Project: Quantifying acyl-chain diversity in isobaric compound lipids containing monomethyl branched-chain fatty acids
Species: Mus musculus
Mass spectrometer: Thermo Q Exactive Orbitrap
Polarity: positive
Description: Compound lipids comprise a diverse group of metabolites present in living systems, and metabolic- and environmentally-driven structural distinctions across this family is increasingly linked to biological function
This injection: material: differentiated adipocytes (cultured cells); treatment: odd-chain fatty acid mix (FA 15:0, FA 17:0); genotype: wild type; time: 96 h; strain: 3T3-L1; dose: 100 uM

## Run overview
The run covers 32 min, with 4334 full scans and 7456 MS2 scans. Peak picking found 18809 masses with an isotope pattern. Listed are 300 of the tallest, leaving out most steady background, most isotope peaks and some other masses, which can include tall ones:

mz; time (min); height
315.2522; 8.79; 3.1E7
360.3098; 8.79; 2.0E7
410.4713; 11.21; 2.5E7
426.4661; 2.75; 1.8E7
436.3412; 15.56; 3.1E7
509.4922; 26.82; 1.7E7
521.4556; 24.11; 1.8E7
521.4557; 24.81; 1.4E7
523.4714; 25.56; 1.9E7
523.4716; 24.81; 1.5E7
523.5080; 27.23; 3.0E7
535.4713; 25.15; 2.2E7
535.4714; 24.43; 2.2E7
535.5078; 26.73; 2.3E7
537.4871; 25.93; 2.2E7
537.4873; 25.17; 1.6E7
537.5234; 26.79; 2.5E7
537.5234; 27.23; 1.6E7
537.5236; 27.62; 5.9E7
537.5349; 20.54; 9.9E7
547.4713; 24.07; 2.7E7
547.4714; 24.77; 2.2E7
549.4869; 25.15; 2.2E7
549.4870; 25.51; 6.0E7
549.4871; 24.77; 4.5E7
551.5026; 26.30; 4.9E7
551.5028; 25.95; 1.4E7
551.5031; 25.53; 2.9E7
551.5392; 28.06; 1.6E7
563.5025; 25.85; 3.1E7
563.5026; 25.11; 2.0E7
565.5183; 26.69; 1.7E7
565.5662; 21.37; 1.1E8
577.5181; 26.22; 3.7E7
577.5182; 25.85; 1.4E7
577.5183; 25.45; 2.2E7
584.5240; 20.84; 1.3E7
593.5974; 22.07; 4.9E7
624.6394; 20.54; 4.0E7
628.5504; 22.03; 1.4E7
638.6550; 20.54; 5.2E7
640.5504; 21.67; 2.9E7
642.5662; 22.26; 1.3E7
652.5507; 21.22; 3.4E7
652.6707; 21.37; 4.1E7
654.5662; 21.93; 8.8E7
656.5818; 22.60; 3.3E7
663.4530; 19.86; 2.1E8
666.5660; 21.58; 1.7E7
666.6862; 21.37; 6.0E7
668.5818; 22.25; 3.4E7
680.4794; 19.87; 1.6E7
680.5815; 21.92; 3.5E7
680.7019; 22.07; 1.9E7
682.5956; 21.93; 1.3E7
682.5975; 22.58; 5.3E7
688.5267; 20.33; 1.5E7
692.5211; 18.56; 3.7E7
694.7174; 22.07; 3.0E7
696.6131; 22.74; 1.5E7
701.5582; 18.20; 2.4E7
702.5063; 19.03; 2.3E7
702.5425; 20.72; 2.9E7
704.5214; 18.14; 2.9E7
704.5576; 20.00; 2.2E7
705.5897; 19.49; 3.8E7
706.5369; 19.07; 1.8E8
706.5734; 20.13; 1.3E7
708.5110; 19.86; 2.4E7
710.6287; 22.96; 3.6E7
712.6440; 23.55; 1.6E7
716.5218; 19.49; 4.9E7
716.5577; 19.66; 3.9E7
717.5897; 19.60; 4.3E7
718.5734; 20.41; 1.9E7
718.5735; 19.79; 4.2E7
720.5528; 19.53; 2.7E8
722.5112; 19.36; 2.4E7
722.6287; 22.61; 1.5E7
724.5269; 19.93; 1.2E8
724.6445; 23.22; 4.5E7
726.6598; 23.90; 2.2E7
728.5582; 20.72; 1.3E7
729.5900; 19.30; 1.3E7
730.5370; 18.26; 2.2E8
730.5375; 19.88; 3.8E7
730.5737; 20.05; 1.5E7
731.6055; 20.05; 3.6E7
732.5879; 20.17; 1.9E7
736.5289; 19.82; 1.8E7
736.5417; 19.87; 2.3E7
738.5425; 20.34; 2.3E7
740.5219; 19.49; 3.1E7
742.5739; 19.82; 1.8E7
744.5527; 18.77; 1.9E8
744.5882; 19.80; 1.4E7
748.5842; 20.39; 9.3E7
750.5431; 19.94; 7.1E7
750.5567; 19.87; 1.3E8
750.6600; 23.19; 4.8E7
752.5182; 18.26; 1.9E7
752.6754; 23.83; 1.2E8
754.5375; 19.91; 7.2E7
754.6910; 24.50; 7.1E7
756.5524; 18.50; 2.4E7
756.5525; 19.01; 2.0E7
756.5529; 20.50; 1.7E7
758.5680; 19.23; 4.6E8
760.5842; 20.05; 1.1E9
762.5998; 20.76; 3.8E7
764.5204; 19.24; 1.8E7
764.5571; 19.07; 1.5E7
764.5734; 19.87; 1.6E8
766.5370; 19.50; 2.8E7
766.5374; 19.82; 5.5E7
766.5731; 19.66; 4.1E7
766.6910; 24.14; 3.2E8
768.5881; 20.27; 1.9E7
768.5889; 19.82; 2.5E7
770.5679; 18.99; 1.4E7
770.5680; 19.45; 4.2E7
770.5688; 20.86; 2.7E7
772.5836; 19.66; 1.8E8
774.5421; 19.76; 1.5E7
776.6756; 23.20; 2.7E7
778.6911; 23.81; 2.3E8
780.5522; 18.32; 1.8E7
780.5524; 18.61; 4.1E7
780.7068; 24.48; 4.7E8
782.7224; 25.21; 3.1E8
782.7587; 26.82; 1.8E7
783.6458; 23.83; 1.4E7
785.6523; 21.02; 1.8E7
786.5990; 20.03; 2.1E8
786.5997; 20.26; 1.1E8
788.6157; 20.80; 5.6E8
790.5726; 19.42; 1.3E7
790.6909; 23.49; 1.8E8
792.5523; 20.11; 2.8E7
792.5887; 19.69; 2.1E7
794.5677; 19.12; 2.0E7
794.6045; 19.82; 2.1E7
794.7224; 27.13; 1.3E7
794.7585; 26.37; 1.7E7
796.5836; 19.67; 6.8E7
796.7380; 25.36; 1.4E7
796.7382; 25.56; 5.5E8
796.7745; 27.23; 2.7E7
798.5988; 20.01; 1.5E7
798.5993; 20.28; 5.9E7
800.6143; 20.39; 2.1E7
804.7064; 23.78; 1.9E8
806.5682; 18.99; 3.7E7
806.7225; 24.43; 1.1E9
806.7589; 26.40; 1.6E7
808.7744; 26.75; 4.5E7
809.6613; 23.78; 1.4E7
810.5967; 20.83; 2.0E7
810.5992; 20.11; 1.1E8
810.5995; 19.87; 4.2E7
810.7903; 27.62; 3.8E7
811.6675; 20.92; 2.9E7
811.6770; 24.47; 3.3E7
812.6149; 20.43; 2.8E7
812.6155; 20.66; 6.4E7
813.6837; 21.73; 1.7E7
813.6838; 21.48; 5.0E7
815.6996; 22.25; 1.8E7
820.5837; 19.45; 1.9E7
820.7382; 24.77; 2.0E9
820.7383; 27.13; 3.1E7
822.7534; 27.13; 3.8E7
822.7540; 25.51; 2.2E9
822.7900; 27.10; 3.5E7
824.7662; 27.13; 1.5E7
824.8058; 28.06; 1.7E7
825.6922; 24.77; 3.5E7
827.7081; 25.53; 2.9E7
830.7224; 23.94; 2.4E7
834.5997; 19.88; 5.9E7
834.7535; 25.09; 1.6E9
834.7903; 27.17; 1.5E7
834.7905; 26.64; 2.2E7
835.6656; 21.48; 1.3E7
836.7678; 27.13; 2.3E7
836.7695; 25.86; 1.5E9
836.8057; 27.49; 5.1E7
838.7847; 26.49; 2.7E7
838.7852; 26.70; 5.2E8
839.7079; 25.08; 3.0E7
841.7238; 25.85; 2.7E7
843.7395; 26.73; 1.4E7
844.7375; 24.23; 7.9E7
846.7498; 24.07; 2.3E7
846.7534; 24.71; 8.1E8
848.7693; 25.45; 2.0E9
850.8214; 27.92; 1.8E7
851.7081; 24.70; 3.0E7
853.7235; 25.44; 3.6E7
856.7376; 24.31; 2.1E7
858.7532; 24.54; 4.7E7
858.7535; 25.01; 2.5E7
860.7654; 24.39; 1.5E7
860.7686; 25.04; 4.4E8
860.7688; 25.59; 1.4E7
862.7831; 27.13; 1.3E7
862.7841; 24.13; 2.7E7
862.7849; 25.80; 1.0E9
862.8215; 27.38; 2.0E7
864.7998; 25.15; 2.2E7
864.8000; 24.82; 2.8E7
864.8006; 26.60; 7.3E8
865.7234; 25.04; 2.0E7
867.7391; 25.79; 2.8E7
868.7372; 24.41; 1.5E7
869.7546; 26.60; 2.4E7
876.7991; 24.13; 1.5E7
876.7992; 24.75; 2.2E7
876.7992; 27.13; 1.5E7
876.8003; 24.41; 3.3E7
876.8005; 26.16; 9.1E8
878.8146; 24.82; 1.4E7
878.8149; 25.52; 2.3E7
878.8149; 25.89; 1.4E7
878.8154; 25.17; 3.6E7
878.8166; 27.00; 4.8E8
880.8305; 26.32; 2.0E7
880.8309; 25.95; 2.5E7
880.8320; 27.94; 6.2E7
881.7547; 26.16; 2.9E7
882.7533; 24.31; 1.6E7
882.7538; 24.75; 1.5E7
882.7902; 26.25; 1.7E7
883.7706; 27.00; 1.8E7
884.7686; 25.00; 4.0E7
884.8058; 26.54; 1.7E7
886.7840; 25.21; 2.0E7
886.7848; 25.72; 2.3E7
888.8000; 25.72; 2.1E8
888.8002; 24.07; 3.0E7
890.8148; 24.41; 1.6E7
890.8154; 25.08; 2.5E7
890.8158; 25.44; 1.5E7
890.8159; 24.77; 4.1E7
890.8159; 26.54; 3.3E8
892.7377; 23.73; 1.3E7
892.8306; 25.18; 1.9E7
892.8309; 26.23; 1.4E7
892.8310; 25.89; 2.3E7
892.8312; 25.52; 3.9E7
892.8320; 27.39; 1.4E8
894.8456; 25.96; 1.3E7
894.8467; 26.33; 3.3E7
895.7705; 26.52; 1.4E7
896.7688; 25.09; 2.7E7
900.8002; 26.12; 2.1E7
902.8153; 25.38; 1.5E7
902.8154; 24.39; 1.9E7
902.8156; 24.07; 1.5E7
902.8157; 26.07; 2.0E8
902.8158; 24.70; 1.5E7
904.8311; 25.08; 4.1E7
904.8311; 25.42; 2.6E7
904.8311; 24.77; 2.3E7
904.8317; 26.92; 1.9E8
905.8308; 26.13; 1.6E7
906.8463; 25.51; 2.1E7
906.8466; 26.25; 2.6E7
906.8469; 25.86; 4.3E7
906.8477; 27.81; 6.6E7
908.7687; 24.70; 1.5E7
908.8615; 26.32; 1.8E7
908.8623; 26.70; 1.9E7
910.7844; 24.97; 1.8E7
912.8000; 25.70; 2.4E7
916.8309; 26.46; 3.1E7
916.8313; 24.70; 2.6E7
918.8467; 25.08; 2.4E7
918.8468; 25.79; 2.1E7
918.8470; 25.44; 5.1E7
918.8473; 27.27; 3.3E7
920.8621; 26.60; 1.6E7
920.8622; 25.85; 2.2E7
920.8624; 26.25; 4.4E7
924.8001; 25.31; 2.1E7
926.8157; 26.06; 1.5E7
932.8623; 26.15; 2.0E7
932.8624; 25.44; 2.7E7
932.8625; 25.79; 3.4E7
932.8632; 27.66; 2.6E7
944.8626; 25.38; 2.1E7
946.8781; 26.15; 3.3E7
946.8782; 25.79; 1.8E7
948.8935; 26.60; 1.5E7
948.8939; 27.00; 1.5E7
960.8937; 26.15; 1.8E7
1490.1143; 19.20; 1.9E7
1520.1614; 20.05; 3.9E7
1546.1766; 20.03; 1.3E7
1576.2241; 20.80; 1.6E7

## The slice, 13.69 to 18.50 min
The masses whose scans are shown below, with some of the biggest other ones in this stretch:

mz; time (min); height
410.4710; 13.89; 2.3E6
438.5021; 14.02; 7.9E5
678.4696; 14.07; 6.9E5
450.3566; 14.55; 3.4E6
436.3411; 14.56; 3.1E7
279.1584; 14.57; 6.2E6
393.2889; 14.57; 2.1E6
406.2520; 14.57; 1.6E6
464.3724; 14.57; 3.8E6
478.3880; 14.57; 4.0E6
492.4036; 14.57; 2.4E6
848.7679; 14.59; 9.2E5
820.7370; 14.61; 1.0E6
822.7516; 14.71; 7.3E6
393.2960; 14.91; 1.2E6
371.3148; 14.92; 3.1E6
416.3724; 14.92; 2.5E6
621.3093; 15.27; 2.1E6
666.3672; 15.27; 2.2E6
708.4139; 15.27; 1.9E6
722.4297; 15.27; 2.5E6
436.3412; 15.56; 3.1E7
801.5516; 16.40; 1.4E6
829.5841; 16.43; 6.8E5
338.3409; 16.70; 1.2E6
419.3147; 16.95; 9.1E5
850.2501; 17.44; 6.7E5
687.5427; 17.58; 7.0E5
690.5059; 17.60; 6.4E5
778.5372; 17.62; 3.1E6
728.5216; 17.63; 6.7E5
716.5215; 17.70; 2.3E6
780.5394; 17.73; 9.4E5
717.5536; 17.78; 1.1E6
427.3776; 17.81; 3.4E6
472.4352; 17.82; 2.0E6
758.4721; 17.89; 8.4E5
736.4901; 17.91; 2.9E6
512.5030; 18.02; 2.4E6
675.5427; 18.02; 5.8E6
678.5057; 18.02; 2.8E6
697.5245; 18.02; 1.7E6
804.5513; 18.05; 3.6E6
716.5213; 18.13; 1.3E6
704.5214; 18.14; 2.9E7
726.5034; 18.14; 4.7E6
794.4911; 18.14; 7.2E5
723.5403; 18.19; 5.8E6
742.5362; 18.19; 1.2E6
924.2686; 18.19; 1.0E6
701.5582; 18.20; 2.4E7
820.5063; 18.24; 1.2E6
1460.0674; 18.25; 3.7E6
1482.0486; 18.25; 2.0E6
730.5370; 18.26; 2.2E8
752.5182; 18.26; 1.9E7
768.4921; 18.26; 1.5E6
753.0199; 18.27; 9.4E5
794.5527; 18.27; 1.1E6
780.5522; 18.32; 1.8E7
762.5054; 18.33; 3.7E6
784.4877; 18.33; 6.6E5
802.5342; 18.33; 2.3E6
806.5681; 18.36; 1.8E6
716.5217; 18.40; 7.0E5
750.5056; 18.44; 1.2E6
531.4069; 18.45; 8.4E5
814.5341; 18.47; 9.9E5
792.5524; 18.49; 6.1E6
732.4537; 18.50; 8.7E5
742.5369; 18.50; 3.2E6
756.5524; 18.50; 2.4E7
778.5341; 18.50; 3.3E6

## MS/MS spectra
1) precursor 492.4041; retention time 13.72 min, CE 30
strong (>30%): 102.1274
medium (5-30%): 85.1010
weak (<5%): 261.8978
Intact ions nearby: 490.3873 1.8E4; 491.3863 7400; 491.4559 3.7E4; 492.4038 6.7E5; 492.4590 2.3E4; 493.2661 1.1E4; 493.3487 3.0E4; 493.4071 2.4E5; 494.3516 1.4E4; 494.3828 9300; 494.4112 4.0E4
Best ion formula, uncertain: C30H54NO4+. (p = 0.74).
Peaks:
  85.1010 = C6H13+
  102.1274 = C6H16N+

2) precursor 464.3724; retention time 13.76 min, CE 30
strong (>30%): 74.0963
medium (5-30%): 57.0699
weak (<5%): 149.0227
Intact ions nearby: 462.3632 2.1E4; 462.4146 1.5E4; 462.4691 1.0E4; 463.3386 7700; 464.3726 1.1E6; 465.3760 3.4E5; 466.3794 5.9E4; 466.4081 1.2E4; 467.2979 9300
Best ion formula, uncertain: C28H50NO4+. (p = 0.78).
Peaks:
  57.0699 = C4H9+
  74.0963 = C4H12N+

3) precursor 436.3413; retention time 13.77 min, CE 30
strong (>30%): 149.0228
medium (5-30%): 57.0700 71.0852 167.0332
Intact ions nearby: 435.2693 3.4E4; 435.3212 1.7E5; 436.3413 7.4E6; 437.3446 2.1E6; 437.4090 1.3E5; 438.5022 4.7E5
Ion C26H46NO4+, likely [M+NH4]+ of C26H42O4; structure open. (p = 0.93). Class: Benzene and substituted derivatives.
Peaks:
  57.0700 = C4H9+
  71.0852 = C5H11+
  149.0228 = C8H5O3+
  167.0332 = C8H7O4+
Candidates for C26H42O4 [M+NH4]+, with the chance of each:
  0.11 Dinonyl phthalate, CCCCCCCCCOC(=O)c1ccccc1C(=O)OCCCCCCCCC
  0.05 Octyl decyl phthalate, CCCCCCCCCCOC(=O)c1ccccc1C(=O)OCCCCCCCC
  0.04 1-O-heptyl 2-O-undecyl benzene-1,2-dicarboxylate, CCCCCCCCCCCOC(=O)c1ccccc1C(=O)OCCCCCCC
  0.03 bis(2-ethylheptyl) benzene-1,2-dicarboxylate, CCCCCC(CC)COC(=O)c1ccccc1C(=O)OCC(CC)CCCCC
  0.77 not listed

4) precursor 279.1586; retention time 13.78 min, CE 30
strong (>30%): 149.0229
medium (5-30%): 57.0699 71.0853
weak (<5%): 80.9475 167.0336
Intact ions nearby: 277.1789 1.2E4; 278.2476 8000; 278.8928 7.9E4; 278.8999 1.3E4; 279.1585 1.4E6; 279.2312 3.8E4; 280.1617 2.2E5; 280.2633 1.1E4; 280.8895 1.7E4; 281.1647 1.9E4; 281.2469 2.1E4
Tentatively MEHP, CCCCC(CC)COC(=O)c1ccccc1C(=O)O (C16H22O4, [M+H]+). (p = 0.66). Class: Benzene and substituted derivatives.
Peaks:
  57.0699 = C4H9+
  71.0853 = C5H11+
  149.0229 = C8H5O3+ (C8H18O lost)
  167.0336 = C8H7O4+ (C8H16 lost)
Candidates for C16H22O4 [M+H]+, with the chance of each:
  0.66 MEHP, CCCCC(CC)COC(=O)c1ccccc1C(=O)O
  0.04 Octyl hydrogen phthalate, CCCCCCCCOC(=O)c1ccccc1C(=O)O
  0.30 not listed

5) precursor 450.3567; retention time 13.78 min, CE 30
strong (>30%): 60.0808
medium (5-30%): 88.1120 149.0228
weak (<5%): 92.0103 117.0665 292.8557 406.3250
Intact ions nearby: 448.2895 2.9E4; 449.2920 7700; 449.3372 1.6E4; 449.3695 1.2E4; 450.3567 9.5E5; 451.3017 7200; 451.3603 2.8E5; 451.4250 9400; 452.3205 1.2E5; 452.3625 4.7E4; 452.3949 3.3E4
Composition C27H48NO4+; not identified further. A better scan would help confirm this. (p = 0.95).
Peaks:
  60.0808 = C3H10N+
  88.1120 = C5H14N+
  149.0228 = C8H5O3+

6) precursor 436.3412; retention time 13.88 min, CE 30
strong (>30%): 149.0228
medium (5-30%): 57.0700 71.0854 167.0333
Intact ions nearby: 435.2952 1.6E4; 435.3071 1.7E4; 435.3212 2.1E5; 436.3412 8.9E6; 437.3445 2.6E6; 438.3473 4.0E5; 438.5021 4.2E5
Ion C26H46NO4+, likely [M+NH4]+ of C26H42O4; structure open. (p = 0.93). Class: Benzene and substituted derivatives.
Peaks:
  57.0700 = C4H9+
  71.0854 = C5H11+
  149.0228 = C8H5O3+
  167.0333 = C8H7O4+
Candidates for C26H42O4 [M+NH4]+, with the chance of each:
  0.11 Dinonyl phthalate, CCCCCCCCCOC(=O)c1ccccc1C(=O)OCCCCCCCCC
  0.05 Octyl decyl phthalate, CCCCCCCCCCOC(=O)c1ccccc1C(=O)OCCCCCCCC
  0.04 1-O-heptyl 2-O-undecyl benzene-1,2-dicarboxylate, CCCCCCCCCCCOC(=O)c1ccccc1C(=O)OCCCCCCC
  0.03 bis(2-ethylheptyl) benzene-1,2-dicarboxylate, CCCCCC(CC)COC(=O)c1ccccc1C(=O)OCC(CC)CCCCC
  0.77 not listed

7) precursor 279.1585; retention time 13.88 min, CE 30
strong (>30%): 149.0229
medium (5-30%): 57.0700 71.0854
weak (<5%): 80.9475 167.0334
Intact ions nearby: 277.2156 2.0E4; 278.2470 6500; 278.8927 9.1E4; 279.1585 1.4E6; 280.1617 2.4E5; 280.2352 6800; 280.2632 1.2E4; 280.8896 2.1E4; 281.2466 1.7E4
Tentatively MEHP, CCCCC(CC)COC(=O)c1ccccc1C(=O)O (C16H22O4, [M+H]+). (p = 0.66). Class: Benzene and substituted derivatives.
Peaks:
  57.0700 = C4H9+
  71.0854 = C5H11+
  149.0229 = C8H5O3+ (C8H18O lost)
Candidates for C16H22O4 [M+H]+, with the chance of each:
  0.66 MEHP, CCCCC(CC)COC(=O)c1ccccc1C(=O)O
  0.04 Octyl hydrogen phthalate, CCCCCCCCOC(=O)c1ccccc1C(=O)O
  0.30 not listed

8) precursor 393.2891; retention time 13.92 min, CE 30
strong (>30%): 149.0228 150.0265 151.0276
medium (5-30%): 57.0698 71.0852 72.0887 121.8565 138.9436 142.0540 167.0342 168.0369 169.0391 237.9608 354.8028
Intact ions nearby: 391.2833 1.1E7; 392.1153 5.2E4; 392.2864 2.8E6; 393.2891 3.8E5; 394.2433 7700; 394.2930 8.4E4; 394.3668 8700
Low-mass fragments fit 71.0852 C5H11+, 57.0698 C4H9+.

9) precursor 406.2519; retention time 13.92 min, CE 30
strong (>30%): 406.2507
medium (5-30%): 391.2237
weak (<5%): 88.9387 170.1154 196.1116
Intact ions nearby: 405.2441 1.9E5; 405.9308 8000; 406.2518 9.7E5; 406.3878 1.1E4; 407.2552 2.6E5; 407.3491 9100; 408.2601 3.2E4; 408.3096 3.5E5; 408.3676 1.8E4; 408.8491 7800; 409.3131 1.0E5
Best ion formula, uncertain: C30H32N+.

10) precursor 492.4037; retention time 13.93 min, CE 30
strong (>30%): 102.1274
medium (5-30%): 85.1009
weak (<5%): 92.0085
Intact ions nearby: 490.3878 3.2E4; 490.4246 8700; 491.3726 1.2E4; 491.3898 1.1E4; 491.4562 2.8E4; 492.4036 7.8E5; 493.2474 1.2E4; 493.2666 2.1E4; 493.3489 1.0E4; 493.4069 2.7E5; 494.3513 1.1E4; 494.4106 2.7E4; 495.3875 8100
Best ion formula, uncertain: C30H54NO4+. (p = 0.81).
Peaks:
  85.1009 = C6H13+

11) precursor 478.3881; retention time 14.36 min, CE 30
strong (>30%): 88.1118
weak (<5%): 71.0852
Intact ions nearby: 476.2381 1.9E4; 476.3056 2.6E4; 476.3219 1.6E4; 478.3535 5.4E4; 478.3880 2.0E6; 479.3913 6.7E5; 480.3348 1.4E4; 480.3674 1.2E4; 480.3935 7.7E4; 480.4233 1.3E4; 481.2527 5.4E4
Best ion formula, uncertain: C29H52NO4+. (p = 0.74).
Peaks:
  88.1118 = C5H14N+

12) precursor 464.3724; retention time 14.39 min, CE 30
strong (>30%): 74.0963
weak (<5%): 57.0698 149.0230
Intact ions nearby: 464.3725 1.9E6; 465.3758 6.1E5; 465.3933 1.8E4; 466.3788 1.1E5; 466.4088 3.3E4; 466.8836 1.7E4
Best ion formula, uncertain: C28H50NO4+. (p = 0.78).
Peaks:
  74.0963 = C4H12N+

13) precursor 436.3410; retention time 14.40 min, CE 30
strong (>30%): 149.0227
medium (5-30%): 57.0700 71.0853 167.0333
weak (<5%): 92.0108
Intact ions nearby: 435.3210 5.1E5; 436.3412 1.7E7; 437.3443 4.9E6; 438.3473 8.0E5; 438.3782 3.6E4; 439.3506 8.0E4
Ion C26H46NO4+, likely [M+NH4]+ of C26H42O4; structure open. (p = 0.93). Class: Benzene and substituted derivatives.
Peaks:
  57.0700 = C4H9+
  71.0853 = C5H11+
  149.0227 = C8H5O3+
  167.0333 = C8H7O4+
Candidates for C26H42O4 [M+NH4]+, with the chance of each:
  0.11 Dinonyl phthalate, CCCCCCCCCOC(=O)c1ccccc1C(=O)OCCCCCCCCC
  0.05 Octyl decyl phthalate, CCCCCCCCCCOC(=O)c1ccccc1C(=O)OCCCCCCCC
  0.04 1-O-heptyl 2-O-undecyl benzene-1,2-dicarboxylate, CCCCCCCCCCCOC(=O)c1ccccc1C(=O)OCCCCCCC
  0.03 bis(2-ethylheptyl) benzene-1,2-dicarboxylate, CCCCCC(CC)COC(=O)c1ccccc1C(=O)OCC(CC)CCCCC
  0.77 not listed

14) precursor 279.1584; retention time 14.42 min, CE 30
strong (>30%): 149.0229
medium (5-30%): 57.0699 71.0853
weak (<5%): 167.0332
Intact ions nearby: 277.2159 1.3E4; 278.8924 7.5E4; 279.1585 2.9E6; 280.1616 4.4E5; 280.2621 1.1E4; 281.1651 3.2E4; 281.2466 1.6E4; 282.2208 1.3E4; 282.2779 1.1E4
Tentatively MEHP, CCCCC(CC)COC(=O)c1ccccc1C(=O)O (C16H22O4, [M+H]+). (p = 0.66). Class: Benzene and substituted derivatives.
Peaks:
  57.0699 = C4H9+
  71.0853 = C5H11+
  149.0229 = C8H5O3+ (C8H18O lost)
  167.0332 = C8H7O4+ (C8H16 lost)
Candidates for C16H22O4 [M+H]+, with the chance of each:
  0.66 MEHP, CCCCC(CC)COC(=O)c1ccccc1C(=O)O
  0.04 Octyl hydrogen phthalate, CCCCCCCCOC(=O)c1ccccc1C(=O)O
  0.30 not listed

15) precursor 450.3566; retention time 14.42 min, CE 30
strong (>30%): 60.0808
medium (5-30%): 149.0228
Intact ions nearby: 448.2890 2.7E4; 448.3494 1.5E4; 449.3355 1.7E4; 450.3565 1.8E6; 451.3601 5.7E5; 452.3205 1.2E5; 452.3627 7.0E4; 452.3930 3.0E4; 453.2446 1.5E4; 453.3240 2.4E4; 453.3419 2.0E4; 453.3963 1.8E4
Composition C27H48NO4+; not identified further. A better scan would help confirm this. (p = 0.95).
Peaks:
  60.0808 = C3H10N+
  149.0228 = C8H5O3+

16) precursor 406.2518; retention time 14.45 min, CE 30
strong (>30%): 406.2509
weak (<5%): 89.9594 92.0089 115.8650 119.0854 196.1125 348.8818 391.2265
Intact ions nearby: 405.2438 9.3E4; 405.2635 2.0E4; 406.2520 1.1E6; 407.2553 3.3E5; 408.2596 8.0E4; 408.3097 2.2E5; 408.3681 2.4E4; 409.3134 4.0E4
Composition C30H32N+; not identified further.

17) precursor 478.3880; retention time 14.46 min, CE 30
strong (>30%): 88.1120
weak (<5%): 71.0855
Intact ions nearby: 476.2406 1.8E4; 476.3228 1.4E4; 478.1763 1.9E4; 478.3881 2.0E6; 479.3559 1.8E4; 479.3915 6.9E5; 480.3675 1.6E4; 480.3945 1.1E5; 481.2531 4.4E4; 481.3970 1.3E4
Best ion formula, uncertain: C29H52NO4+. (p = 0.74).
Peaks:
  88.1120 = C5H14N+

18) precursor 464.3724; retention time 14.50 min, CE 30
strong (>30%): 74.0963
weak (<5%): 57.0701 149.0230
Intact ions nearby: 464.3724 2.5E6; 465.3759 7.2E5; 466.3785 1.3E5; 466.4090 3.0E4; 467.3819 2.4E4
Best ion formula, uncertain: C28H50NO4+. (p = 0.78).
Peaks:
  57.0701 = C4H9+
  74.0963 = C4H12N+
  149.0230 = C8H5O3+

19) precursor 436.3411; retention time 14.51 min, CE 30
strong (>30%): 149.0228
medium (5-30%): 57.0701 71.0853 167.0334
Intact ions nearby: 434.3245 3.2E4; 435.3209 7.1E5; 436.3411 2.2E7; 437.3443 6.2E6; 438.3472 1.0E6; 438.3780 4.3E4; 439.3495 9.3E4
Ion C26H46NO4+, likely [M+NH4]+ of C26H42O4; structure open. (p = 0.93). Class: Benzene and substituted derivatives.
Peaks:
  57.0701 = C4H9+
  71.0853 = C5H11+
  149.0228 = C8H5O3+
  167.0334 = C8H7O4+
Candidates for C26H42O4 [M+NH4]+, with the chance of each:
  0.11 Dinonyl phthalate, CCCCCCCCCOC(=O)c1ccccc1C(=O)OCCCCCCCCC
  0.05 Octyl decyl phthalate, CCCCCCCCCCOC(=O)c1ccccc1C(=O)OCCCCCCCC
  0.04 1-O-heptyl 2-O-undecyl benzene-1,2-dicarboxylate, CCCCCCCCCCCOC(=O)c1ccccc1C(=O)OCCCCCCC
  0.03 bis(2-ethylheptyl) benzene-1,2-dicarboxylate, CCCCCC(CC)COC(=O)c1ccccc1C(=O)OCC(CC)CCCCC
  0.77 not listed

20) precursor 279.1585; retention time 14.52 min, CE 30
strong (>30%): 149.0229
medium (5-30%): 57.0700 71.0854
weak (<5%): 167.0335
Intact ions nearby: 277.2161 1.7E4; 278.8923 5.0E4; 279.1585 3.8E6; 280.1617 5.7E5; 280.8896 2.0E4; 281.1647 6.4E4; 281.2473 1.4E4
Tentatively MEHP, CCCCC(CC)COC(=O)c1ccccc1C(=O)O (C16H22O4, [M+H]+). (p = 0.66). Class: Benzene and substituted derivatives.
Peaks:
  57.0700 = C4H9+
  71.0854 = C5H11+
  149.0229 = C8H5O3+ (C8H18O lost)
  167.0335 = C8H7O4+ (C8H16 lost)
Candidates for C16H22O4 [M+H]+, with the chance of each:
  0.66 MEHP, CCCCC(CC)COC(=O)c1ccccc1C(=O)O
  0.04 Octyl hydrogen phthalate, CCCCCCCCOC(=O)c1ccccc1C(=O)O
  0.30 not listed

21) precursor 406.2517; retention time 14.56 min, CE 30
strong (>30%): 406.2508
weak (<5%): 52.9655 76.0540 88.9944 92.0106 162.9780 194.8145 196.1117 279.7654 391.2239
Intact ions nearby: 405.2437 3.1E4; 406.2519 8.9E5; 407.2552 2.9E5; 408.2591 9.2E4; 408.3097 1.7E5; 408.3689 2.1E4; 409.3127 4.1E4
Best ion formula, uncertain: C30H32N+. A better scan would help confirm this.

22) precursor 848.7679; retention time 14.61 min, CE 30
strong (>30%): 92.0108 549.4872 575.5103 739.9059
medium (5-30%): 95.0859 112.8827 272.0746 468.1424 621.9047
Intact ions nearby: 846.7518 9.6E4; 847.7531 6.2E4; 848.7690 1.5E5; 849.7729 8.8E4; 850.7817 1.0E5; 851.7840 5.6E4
Best ion formula, uncertain: C53H102NO6+. (p = 0.82). Class: Glycerolipids.
Peaks:
  95.0859 = C7H11+
  549.4872 = C35H65O4+

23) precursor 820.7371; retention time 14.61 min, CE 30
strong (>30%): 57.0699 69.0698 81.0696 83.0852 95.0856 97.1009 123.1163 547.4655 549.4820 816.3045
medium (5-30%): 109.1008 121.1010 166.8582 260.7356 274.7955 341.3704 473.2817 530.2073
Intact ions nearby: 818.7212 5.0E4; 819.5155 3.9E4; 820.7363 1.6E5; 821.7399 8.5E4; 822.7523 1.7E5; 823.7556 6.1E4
Composition C51H98NO6+; not identified further. (p = 0.99). Class: Glycerolipids.
Peaks:
  57.0699 = C4H9+
  69.0698 = C5H9+
  81.0696 = C6H9+
  83.0852 = C6H11+
  95.0856 = C7H11+
  97.1009 = C7H13+
  109.1008 = C8H13+
  121.1010 = C9H13+
  123.1163 = C9H15+

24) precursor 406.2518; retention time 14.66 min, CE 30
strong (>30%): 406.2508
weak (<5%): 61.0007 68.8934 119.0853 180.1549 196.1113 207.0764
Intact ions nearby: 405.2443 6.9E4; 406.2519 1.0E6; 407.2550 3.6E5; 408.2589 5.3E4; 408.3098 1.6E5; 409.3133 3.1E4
[M+H]+ of C30H31N, probably diAMS, CC(C)(c1ccccc1)c1ccc(Nc2ccc(C(C)(C)c3ccccc3)cc2)cc1. (p = 0.77).
Peaks:
  119.0853 = C9H11+ from *C(C)(C)c1ccccc1
  196.1113 = C14H14N+
  406.2508 = precursor
Candidates for C30H31N [M+H]+, with the chance of each:
  0.77 diAMS, CC(C)(c1ccccc1)c1ccc(Nc2ccc(C(C)(C)c3ccccc3)cc2)cc1
  0.23 not listed

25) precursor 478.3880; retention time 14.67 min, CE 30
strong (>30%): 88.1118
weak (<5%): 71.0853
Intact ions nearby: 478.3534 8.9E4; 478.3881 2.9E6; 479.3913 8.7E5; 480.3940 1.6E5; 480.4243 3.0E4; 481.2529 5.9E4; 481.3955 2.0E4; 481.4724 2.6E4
Best ion formula, uncertain: C29H52NO4+. (p = 0.74).
Peaks:
  88.1118 = C5H14N+

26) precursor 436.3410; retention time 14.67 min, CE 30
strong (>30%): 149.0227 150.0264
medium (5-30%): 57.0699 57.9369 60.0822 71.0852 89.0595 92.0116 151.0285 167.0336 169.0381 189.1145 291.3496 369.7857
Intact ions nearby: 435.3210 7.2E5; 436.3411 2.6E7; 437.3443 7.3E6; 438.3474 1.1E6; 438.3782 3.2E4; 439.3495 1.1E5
Ion C26H46NO4+, likely [M+NH4]+ of C26H42O4; structure open. (p = 0.87). Class: Benzene and substituted derivatives. A better scan would help confirm this.
Peaks:
  57.0699 = C4H9+
  71.0852 = C5H11+
  149.0227 = C8H5O3+
  167.0336 = C8H7O4+
Candidates for C26H42O4 [M+NH4]+, with the chance of each:
  0.10 Dinonyl phthalate, CCCCCCCCCOC(=O)c1ccccc1C(=O)OCCCCCCCCC
  0.05 Octyl decyl phthalate, CCCCCCCCCCOC(=O)c1ccccc1C(=O)OCCCCCCCC
  0.03 1-O-heptyl 2-O-undecyl benzene-1,2-dicarboxylate, CCCCCCCCCCCOC(=O)c1ccccc1C(=O)OCCCCCCC
  0.03 bis(2-ethylheptyl) benzene-1,2-dicarboxylate, CCCCCC(CC)COC(=O)c1ccccc1C(=O)OCC(CC)CCCCC
  0.79 not listed

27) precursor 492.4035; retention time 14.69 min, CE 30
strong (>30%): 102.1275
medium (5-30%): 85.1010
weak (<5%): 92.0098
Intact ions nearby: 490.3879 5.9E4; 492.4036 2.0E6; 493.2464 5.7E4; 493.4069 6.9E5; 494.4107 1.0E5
Best ion formula, uncertain: C30H54NO4+. (p = 0.81).
Peaks:
  85.1010 = C6H13+

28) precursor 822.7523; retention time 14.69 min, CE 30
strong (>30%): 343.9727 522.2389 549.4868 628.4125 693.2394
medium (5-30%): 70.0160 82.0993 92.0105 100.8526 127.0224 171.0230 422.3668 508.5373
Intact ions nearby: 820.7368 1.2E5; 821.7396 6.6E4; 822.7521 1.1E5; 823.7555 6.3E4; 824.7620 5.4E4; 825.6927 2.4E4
Ion C51H100NO6+, likely [M+NH4]+ of C51H96O6; structure open. Much of the strong signal is not assigned to this ion.

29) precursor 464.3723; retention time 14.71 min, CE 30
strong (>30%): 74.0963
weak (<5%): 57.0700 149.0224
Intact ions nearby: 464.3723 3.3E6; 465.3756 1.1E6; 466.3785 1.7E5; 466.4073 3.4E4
Best ion formula, uncertain: C28H50NO4+. (p = 0.78).
Peaks:
  57.0700 = C4H9+
  74.0963 = C4H12N+

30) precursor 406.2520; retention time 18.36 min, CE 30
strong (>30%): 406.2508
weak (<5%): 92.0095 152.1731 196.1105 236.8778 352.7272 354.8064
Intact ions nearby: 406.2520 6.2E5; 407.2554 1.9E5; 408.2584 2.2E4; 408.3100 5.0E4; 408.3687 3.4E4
Best ion formula, uncertain: C30H32N+. A better scan would help confirm this.

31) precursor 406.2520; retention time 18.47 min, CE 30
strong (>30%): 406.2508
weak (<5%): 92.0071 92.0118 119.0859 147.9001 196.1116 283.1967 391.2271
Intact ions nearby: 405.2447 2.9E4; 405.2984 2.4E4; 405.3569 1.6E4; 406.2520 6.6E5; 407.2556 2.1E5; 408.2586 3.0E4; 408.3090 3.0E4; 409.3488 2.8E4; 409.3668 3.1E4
Best ion formula, uncertain: C30H32N+. A better scan would help confirm this.

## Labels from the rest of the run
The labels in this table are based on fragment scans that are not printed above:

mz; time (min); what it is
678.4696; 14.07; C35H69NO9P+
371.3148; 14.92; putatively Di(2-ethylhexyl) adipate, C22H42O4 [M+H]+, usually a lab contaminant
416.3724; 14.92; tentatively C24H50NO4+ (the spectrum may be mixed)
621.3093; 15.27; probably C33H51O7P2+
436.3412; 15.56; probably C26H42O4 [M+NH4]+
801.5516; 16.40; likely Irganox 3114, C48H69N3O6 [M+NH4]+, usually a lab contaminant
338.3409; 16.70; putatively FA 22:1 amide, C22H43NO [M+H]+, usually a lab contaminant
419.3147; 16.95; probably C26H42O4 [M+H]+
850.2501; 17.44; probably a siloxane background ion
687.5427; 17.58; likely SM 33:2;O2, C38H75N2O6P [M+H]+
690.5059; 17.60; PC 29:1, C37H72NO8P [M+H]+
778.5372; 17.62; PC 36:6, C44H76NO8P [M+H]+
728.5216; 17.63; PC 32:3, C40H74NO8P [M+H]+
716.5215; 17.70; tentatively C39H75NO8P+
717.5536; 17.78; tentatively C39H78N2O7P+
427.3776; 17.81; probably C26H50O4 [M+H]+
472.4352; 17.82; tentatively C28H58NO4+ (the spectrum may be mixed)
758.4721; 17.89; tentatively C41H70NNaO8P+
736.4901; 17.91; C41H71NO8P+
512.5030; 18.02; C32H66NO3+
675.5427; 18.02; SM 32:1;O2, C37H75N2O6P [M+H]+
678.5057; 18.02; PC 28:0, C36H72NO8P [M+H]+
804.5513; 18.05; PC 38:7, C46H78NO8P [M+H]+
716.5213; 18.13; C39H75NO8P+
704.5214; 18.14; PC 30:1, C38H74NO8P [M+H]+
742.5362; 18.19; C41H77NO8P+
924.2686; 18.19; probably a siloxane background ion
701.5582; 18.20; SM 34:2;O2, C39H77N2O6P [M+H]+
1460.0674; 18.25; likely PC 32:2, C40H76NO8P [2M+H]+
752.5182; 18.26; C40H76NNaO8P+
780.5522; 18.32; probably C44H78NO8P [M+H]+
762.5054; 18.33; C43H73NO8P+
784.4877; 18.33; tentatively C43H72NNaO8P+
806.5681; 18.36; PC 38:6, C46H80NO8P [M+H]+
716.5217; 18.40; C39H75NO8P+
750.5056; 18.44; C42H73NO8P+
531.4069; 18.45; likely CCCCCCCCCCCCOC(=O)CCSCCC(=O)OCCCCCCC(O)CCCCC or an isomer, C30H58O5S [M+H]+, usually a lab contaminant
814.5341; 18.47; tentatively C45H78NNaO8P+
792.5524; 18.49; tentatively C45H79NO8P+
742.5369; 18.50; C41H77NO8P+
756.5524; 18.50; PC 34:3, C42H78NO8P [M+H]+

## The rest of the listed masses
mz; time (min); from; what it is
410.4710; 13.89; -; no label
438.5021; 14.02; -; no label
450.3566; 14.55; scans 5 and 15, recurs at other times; probably C27H48NO4+ (perhaps background, or a peak's tail)
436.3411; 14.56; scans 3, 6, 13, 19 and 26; probably C26H42O4 [M+NH4]+
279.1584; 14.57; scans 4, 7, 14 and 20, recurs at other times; tentatively MEHP, C16H22O4 [M+H]+, usually a lab contaminant (perhaps background, or a peak's tail)
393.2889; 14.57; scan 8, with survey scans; probably an isotope peak of 391.2833
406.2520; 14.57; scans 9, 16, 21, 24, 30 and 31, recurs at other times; likely diAMS, C30H31N [M+H]+, usually a lab contaminant (perhaps background, or a peak's tail)
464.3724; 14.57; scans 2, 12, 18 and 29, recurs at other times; tentatively C28H50NO4+ (perhaps background, or a peak's tail)
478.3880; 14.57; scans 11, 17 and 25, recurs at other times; tentatively C29H52NO4+ (perhaps background, or a peak's tail)
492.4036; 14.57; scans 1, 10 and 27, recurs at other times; tentatively C30H54NO4+ (perhaps background, or a peak's tail)
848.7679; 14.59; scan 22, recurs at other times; tentatively C53H102NO6+ (perhaps background, or a peak's tail)
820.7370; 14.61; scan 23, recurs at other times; C51H98NO6+ (perhaps background, or a peak's tail)
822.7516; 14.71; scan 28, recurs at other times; probably C51H96O6 [M+NH4]+ (the spectrum may be mixed) (perhaps background, or a peak's tail)
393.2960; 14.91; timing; probably [M+Na]+ of the molecule that gives 371.3148 (putatively Di(2-ethylhexyl) adipate), usually a lab contaminant
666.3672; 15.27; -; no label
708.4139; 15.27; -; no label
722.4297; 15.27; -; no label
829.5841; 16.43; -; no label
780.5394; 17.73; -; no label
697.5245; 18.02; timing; probably [M+Na]+ of the molecule that gives 675.5427 (SM 32:1;O2)
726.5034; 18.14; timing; probably [M+Na]+ of the molecule that gives 704.5214 (PC 30:1)
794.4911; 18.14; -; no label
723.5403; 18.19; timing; probably [M+Na]+ of the molecule that gives 701.5582 (SM 34:2;O2)
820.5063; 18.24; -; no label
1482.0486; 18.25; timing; probably [2M+Na]+ of the molecule that gives 1460.0674 (likely PC 32:2)
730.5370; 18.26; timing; probably [M+H]+ of the molecule that gives 1460.0674 (likely PC 32:2)
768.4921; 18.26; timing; probably [M+K]+ of the molecule that gives 1460.0674 (likely PC 32:2)
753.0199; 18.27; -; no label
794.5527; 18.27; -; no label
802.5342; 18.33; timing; probably [M+Na]+ of the molecule that gives 780.5522 (C44H78NO8P)
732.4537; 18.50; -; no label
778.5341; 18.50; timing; probably [M+Na]+ of the molecule that gives 756.5524 (PC 34:3)

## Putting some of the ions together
- At 14.92 min, 2 masses probably come from one molecule, putatively Di(2-ethylhexyl) adipate (C22H42O4), usually a lab contaminant: 371.3148 [M+H]+ and 393.2960 [M+Na]+.
- At 18.02 min, 2 masses probably come from one molecule, SM 32:1;O2 (C37H75N2O6P): 675.5427 [M+H]+ and 697.5245 [M+Na]+.
- At 18.14 min, 2 masses probably come from one molecule, PC 30:1 (C38H74NO8P): 704.5214 [M+H]+ and 726.5034 [M+Na]+.
- At 18.20 min, 2 masses probably come from one molecule, SM 34:2;O2 (C39H77N2O6P): 701.5582 [M+H]+ and 723.5403 [M+Na]+.
- At 18.25 min, 4 masses probably come from one molecule, likely PC 32:2 (C40H76NO8P): 1460.0674 [2M+H]+, 730.5370 [M+H]+, 768.4921 [M+K]+ and 1482.0486 [2M+Na]+.
- At 18.32 min, 2 masses probably come from one molecule, C44H78NO8P: 780.5522 [M+H]+ and 802.5342 [M+Na]+.
- At 18.50 min, 2 masses probably come from one molecule, PC 34:3 (C42H78NO8P): 756.5524 [M+H]+ and 778.5341 [M+Na]+.